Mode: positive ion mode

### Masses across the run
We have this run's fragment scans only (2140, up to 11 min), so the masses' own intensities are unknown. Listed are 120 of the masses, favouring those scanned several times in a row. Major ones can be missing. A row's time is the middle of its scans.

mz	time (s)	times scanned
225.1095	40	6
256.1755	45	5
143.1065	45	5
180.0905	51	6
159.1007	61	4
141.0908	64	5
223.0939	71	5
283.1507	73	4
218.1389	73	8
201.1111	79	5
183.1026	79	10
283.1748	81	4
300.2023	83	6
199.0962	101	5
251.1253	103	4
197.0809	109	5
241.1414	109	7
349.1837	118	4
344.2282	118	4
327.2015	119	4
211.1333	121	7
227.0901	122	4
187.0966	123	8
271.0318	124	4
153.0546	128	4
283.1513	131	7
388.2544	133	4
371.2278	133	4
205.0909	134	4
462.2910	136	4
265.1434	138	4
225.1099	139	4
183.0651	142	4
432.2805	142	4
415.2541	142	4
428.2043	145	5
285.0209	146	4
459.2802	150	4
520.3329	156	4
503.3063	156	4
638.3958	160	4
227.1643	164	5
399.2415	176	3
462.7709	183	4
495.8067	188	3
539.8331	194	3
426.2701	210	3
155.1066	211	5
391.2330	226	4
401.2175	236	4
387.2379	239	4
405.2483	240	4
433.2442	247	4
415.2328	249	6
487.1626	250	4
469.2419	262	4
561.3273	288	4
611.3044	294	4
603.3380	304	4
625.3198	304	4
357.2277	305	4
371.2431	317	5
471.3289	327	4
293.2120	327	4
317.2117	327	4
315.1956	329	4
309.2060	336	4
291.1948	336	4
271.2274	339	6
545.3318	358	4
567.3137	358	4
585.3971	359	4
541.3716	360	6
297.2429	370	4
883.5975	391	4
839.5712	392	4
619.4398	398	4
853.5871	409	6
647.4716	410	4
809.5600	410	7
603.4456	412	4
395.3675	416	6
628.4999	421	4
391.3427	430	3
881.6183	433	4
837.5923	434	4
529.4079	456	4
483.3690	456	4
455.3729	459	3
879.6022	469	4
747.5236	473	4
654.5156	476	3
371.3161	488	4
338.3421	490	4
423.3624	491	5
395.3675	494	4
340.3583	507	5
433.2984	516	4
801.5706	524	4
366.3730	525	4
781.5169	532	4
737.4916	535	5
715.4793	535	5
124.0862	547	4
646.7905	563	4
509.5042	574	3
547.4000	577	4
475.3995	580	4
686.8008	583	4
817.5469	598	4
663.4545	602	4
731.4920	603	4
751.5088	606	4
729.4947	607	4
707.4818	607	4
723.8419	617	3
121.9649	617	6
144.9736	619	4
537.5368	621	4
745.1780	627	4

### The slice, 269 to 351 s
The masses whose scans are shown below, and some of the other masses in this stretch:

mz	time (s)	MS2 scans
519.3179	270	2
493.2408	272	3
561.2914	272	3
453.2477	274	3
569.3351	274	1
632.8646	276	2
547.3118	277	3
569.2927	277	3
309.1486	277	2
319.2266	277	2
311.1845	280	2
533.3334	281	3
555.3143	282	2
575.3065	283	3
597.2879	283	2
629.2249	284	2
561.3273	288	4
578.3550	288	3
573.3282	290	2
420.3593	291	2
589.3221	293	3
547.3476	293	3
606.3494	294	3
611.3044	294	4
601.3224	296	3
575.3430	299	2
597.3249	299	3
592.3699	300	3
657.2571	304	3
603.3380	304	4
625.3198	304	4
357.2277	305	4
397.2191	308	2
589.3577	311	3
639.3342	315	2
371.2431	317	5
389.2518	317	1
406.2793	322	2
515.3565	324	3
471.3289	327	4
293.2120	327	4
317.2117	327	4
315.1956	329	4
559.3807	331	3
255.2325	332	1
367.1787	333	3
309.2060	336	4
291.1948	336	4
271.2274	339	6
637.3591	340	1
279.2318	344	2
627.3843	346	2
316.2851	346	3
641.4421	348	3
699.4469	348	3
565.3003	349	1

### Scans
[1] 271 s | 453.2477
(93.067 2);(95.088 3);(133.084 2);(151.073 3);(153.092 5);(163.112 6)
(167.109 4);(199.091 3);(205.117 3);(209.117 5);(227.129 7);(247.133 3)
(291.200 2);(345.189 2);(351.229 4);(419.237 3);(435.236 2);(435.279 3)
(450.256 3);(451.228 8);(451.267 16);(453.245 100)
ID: Ion formula probably C24H37O8+.

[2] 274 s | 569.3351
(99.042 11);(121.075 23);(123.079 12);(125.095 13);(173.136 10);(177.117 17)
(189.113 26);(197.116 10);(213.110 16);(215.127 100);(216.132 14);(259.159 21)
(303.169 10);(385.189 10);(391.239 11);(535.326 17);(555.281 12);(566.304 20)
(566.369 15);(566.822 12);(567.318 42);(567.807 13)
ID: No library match. Formula: undetermined. By mass alone: 121.075 C7H9N2+.

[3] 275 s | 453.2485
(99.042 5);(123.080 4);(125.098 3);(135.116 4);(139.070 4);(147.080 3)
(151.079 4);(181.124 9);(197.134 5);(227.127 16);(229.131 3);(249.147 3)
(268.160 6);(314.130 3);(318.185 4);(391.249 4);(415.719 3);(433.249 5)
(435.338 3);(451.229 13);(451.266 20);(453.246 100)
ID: Ion formula probably C24H37O8+. Another ion of the same compound would help confirm this.

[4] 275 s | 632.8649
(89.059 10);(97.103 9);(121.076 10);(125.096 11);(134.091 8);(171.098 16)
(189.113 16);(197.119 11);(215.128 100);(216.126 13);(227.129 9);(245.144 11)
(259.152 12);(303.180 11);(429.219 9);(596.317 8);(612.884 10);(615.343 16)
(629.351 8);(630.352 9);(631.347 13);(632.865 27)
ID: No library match. Formula: undetermined. By mass alone: 125.096 C8H13O+, 121.076 C7H9N2+.

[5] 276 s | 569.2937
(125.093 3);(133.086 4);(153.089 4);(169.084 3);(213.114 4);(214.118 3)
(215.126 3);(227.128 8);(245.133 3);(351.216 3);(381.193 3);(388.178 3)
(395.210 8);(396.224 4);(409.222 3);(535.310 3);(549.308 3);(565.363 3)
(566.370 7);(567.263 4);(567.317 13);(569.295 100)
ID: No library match. Formula: undetermined. By mass alone: 133.086 C6H13O3+.

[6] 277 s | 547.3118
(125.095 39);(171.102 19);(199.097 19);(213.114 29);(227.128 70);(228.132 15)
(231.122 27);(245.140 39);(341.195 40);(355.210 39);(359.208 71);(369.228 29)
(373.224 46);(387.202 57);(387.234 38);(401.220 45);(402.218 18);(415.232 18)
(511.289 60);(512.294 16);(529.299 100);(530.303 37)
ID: Ion formula probably C27H47O11+. (p = 0.59).
Fragment ions: m/z 529.299 C27H45O10+ loss of H2O | m/z 511.289 C27H43O9+ loss of 2 H2O | m/z 415.232 C21H35O8+ | m/z 387.202 C19H31O8+ | m/z 369.228 C20H33O6+ | m/z 355.210 C19H31O6+ | m/z 341.195 C18H29O6+ | m/z 231.122 C11H19O5+ | m/z 227.128 C12H19O4+ | m/z 199.097 C10H15O4+ | m/z 171.102 C9H15O3+ | m/z 125.095 C8H13O+

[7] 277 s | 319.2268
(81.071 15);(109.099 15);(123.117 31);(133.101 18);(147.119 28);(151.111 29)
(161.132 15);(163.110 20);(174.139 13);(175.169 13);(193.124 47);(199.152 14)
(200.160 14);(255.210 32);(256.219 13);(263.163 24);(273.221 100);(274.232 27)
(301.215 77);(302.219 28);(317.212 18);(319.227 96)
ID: Likely formula C20H30O3 ([M+H]+, ion C20H31O3+). (p = 0.77).
Fragment ions: m/z 319.227 precursor | m/z 301.215 C20H29O2+ loss of H2O | m/z 273.221 C19H29O+ loss of CH2O2 | m/z 263.163 C16H23O3+ loss of C4H8 | m/z 255.210 C19H27+ loss of CH2O2 + H2O | m/z 175.169 C10H23O2+ | m/z 174.139 C13H18+• | m/z 161.132 C12H17+ | m/z 151.111 C10H15O+ | m/z 133.101 C10H13+ | m/z 123.117 C9H15+ | m/z 81.071 C6H9+
Structure candidates for C20H30O3 [M+H]+, most likely first: 17% Steviol, C=C1CC23CCC4C(C)(C(=O)O)CCCC4(C)C2CCC1(O)C3 | 4% 12-Hydroxyabietic acid, CC(C)C1=CC2=CCC3C(C)(C(=O)O)CCCC3(C)C2CC1O | 4% C=CC1(C)C=C2CCC3C(C)(C(=O)O)CCCC3(C)C2CC1O | 75% something else

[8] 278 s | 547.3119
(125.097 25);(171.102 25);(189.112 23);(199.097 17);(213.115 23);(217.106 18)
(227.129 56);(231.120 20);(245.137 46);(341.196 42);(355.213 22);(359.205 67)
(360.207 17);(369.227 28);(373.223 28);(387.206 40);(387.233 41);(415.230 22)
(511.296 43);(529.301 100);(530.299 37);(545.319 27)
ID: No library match. Candidate ion formulas, none certain: C28H43N4O7+ 0.27. Losses from the precursor: H2O to 529.301. By mass alone: 171.102 C9H15O3+.

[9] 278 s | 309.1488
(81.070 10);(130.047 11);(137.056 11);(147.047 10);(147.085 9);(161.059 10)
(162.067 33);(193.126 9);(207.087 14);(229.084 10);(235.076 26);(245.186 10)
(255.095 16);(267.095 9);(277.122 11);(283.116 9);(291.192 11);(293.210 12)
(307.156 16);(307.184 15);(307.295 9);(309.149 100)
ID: Ion formula probably C20H21O3+.

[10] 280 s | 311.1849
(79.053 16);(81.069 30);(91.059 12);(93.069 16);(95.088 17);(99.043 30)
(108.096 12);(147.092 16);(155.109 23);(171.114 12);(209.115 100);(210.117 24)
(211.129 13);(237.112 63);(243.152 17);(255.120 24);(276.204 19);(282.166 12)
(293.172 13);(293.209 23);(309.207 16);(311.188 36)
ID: Ion formula probably C17H27O5+. Much of the strong signal is not assigned to this ion.

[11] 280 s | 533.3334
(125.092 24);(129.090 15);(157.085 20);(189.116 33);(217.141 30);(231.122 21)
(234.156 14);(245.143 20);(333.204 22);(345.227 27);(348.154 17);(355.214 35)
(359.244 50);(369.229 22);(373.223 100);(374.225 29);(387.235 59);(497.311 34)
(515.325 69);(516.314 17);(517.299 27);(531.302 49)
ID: Ion formula probably C27H49O10+. A better scan would help confirm this.

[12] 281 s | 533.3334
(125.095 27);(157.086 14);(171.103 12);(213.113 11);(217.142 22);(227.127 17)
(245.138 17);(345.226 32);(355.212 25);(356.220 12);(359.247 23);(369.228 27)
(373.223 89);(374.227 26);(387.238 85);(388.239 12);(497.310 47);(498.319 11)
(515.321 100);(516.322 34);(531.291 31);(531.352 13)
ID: Likely formula C27H48O10 ([M+H]+, ion C27H49O10+). (p = 0.80).
Fragment ions: m/z 515.321 C27H47O9+ loss of H2O | m/z 498.319 C27H46O8+• | m/z 497.310 C27H45O8+ loss of 2 H2O | m/z 387.238 C20H35O7+ | m/z 373.223 C19H33O7+ | m/z 369.228 C20H33O6+ | m/z 356.220 C19H32O6+• | m/z 355.212 C19H31O6+ | m/z 345.226 C18H33O6+ | m/z 245.138 C12H21O5+ | m/z 227.127 C12H19O4+ | m/z 217.142 C11H21O4+ | m/z 157.086 C8H13O3+ | m/z 125.095 C8H13O+

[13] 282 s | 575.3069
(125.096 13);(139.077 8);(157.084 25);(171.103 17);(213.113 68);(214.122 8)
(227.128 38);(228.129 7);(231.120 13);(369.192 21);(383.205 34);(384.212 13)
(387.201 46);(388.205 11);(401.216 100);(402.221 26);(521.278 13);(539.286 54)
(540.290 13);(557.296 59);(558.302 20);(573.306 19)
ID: Ion formula probably C28H47O12+.
Fragment ions: m/z 557.296 C28H45O11+ loss of H2O | m/z 539.286 C28H43O10+ loss of 2 H2O | m/z 401.216 C20H33O8+ | m/z 387.201 C19H31O8+ | m/z 384.212 C20H32O7+• | m/z 383.205 C20H31O7+ | m/z 369.192 C19H29O7+ | m/z 227.128 C12H19O4+ | m/z 125.096 C8H13O+

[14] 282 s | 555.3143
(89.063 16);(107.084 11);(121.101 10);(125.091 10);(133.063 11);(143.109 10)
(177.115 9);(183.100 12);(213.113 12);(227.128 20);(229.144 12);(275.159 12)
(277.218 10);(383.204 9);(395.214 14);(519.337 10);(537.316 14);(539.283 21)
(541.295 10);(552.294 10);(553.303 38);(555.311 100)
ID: Comes out with scan 12, and together they fit one molecule, C27H48O10, as [M+H]+ there and [M+Na]+ here. So this ion is probably C27H48NaO10+.

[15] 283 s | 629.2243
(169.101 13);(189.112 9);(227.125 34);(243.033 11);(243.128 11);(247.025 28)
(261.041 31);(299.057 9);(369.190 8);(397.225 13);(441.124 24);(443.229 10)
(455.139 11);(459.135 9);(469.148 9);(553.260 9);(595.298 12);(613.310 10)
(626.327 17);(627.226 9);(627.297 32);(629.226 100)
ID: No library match. Formula: undetermined. By mass alone: 169.101 C13H13+.

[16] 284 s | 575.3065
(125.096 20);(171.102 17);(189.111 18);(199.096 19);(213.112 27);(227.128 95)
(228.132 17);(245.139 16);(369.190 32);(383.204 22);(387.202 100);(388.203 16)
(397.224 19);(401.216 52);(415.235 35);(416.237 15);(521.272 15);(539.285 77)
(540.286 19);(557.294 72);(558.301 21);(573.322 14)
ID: Ion formula probably C28H47O12+.
Fragment ions: m/z 558.301 C28H46O11+• | m/z 557.294 C28H45O11+ loss of H2O | m/z 539.285 C28H43O10+ loss of 2 H2O | m/z 521.272 C28H41O9+ loss of 3 H2O | m/z 401.216 C20H33O8+ | m/z 387.202 C19H31O8+ | m/z 383.204 C20H31O7+ | m/z 369.190 C19H29O7+ | m/z 245.139 C12H21O5+ | m/z 227.128 C12H19O4+ | m/z 213.112 C11H17O4+ | m/z 199.096 C10H15O4+ | m/z 189.111 C9H17O4+ | m/z 171.102 C9H15O3+ | m/z 125.096 C8H13O+

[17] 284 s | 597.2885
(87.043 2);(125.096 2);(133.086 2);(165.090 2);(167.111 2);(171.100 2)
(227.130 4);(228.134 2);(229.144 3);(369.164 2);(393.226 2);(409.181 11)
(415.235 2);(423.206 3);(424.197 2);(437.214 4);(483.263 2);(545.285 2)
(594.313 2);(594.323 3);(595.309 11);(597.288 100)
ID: Ion formula probably C28H46NaO12+. A better scan would help confirm this.

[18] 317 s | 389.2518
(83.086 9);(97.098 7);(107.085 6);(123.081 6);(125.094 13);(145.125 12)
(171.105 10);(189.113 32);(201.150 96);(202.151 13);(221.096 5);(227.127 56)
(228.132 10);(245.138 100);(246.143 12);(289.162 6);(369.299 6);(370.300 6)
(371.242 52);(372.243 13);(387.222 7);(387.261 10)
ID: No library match. Formula: undetermined. Losses from the precursor: H2O to 371.242. By mass alone: 123.081 C8H11O+, 107.085 C8H11+.

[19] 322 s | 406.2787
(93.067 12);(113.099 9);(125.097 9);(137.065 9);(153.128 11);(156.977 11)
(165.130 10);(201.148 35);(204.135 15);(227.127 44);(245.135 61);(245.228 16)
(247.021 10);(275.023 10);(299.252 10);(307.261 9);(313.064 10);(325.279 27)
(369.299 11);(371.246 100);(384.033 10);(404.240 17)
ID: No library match. Formula: undetermined.

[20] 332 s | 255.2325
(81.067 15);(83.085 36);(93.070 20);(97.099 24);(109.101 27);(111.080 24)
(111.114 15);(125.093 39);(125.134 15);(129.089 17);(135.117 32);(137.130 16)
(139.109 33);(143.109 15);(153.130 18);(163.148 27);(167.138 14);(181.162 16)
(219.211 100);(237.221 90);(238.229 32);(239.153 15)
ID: The ion is C16H31O2+. (p = 1.00).
Fragment ions: m/z 237.221 C16H29O+ loss of H2O | m/z 219.211 C16H27+ loss of 2 H2O | m/z 135.117 C10H15+ | m/z 111.080 C7H11O+ | m/z 109.101 C8H13+ | m/z 93.070 C7H9+ | m/z 83.085 C6H11+

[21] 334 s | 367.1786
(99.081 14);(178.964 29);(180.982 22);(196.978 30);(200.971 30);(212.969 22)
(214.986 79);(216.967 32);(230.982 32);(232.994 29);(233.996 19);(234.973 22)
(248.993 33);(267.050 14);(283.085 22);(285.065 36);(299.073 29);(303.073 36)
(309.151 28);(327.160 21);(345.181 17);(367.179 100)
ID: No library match. Formula: undetermined. By mass alone: 99.081 C6H11O+.

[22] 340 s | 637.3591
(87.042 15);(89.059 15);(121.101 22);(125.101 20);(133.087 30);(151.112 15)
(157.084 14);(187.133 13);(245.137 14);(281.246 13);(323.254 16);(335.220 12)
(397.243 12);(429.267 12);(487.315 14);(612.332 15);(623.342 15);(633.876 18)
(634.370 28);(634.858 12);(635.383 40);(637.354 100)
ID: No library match. Formula: undetermined. By mass alone: 151.112 C10H15O+, 121.101 C9H13+, 89.059 C4H9O2+.

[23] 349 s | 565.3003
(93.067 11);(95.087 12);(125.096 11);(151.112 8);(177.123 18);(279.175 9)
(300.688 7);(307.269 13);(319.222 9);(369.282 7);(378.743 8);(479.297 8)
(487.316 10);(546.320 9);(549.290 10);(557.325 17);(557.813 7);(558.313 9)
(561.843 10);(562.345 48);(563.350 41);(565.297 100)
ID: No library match. Formula: undetermined. By mass alone: 151.112 C10H15O+.

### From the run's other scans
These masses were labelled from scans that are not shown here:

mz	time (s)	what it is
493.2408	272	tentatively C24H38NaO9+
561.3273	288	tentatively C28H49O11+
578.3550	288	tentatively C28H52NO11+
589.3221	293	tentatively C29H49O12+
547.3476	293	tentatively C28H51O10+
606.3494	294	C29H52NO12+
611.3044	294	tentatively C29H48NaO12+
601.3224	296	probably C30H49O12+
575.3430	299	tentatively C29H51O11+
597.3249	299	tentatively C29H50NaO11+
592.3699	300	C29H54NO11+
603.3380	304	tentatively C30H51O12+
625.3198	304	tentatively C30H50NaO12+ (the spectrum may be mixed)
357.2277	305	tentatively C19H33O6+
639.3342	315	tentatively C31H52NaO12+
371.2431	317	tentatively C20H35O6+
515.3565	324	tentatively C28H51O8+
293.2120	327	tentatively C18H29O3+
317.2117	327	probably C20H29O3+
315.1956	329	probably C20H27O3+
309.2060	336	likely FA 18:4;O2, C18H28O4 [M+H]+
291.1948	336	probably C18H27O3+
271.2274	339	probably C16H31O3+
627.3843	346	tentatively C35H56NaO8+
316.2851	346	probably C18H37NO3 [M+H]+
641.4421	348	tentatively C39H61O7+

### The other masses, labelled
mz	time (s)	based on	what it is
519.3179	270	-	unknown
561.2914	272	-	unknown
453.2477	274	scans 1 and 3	tentatively C24H37O8+
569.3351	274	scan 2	unknown
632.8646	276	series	likely a PEG-type polymer or detergent, in a series 44.026 Da apart in neutral mass
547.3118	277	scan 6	tentatively C27H47O11+
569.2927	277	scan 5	unknown
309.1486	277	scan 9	tentatively C20H21O3+
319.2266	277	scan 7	probably C20H30O3 [M+H]+
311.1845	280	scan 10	tentatively C17H27O5+ (the spectrum may be mixed)
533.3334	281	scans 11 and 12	probably C27H48O10 [M+H]+
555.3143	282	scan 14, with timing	probably [M+Na]+ of the molecule that gives 533.3334 (C27H48O10)
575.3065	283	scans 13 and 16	tentatively C28H47O12+
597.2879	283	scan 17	tentatively C28H46NaO12+
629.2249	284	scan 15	unknown
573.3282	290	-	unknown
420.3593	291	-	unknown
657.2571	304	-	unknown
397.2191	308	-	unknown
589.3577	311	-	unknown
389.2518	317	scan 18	unknown
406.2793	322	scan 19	unknown
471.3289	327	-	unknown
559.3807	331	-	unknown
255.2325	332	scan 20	C16H31O2+
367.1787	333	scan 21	unknown
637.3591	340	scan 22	unknown
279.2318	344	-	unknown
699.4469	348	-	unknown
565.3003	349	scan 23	unknown

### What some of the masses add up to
- At 281 s, 2 masses probably come from one molecule, C27H48O10: 533.3334 [M+H]+ and 555.3143 [M+Na]+.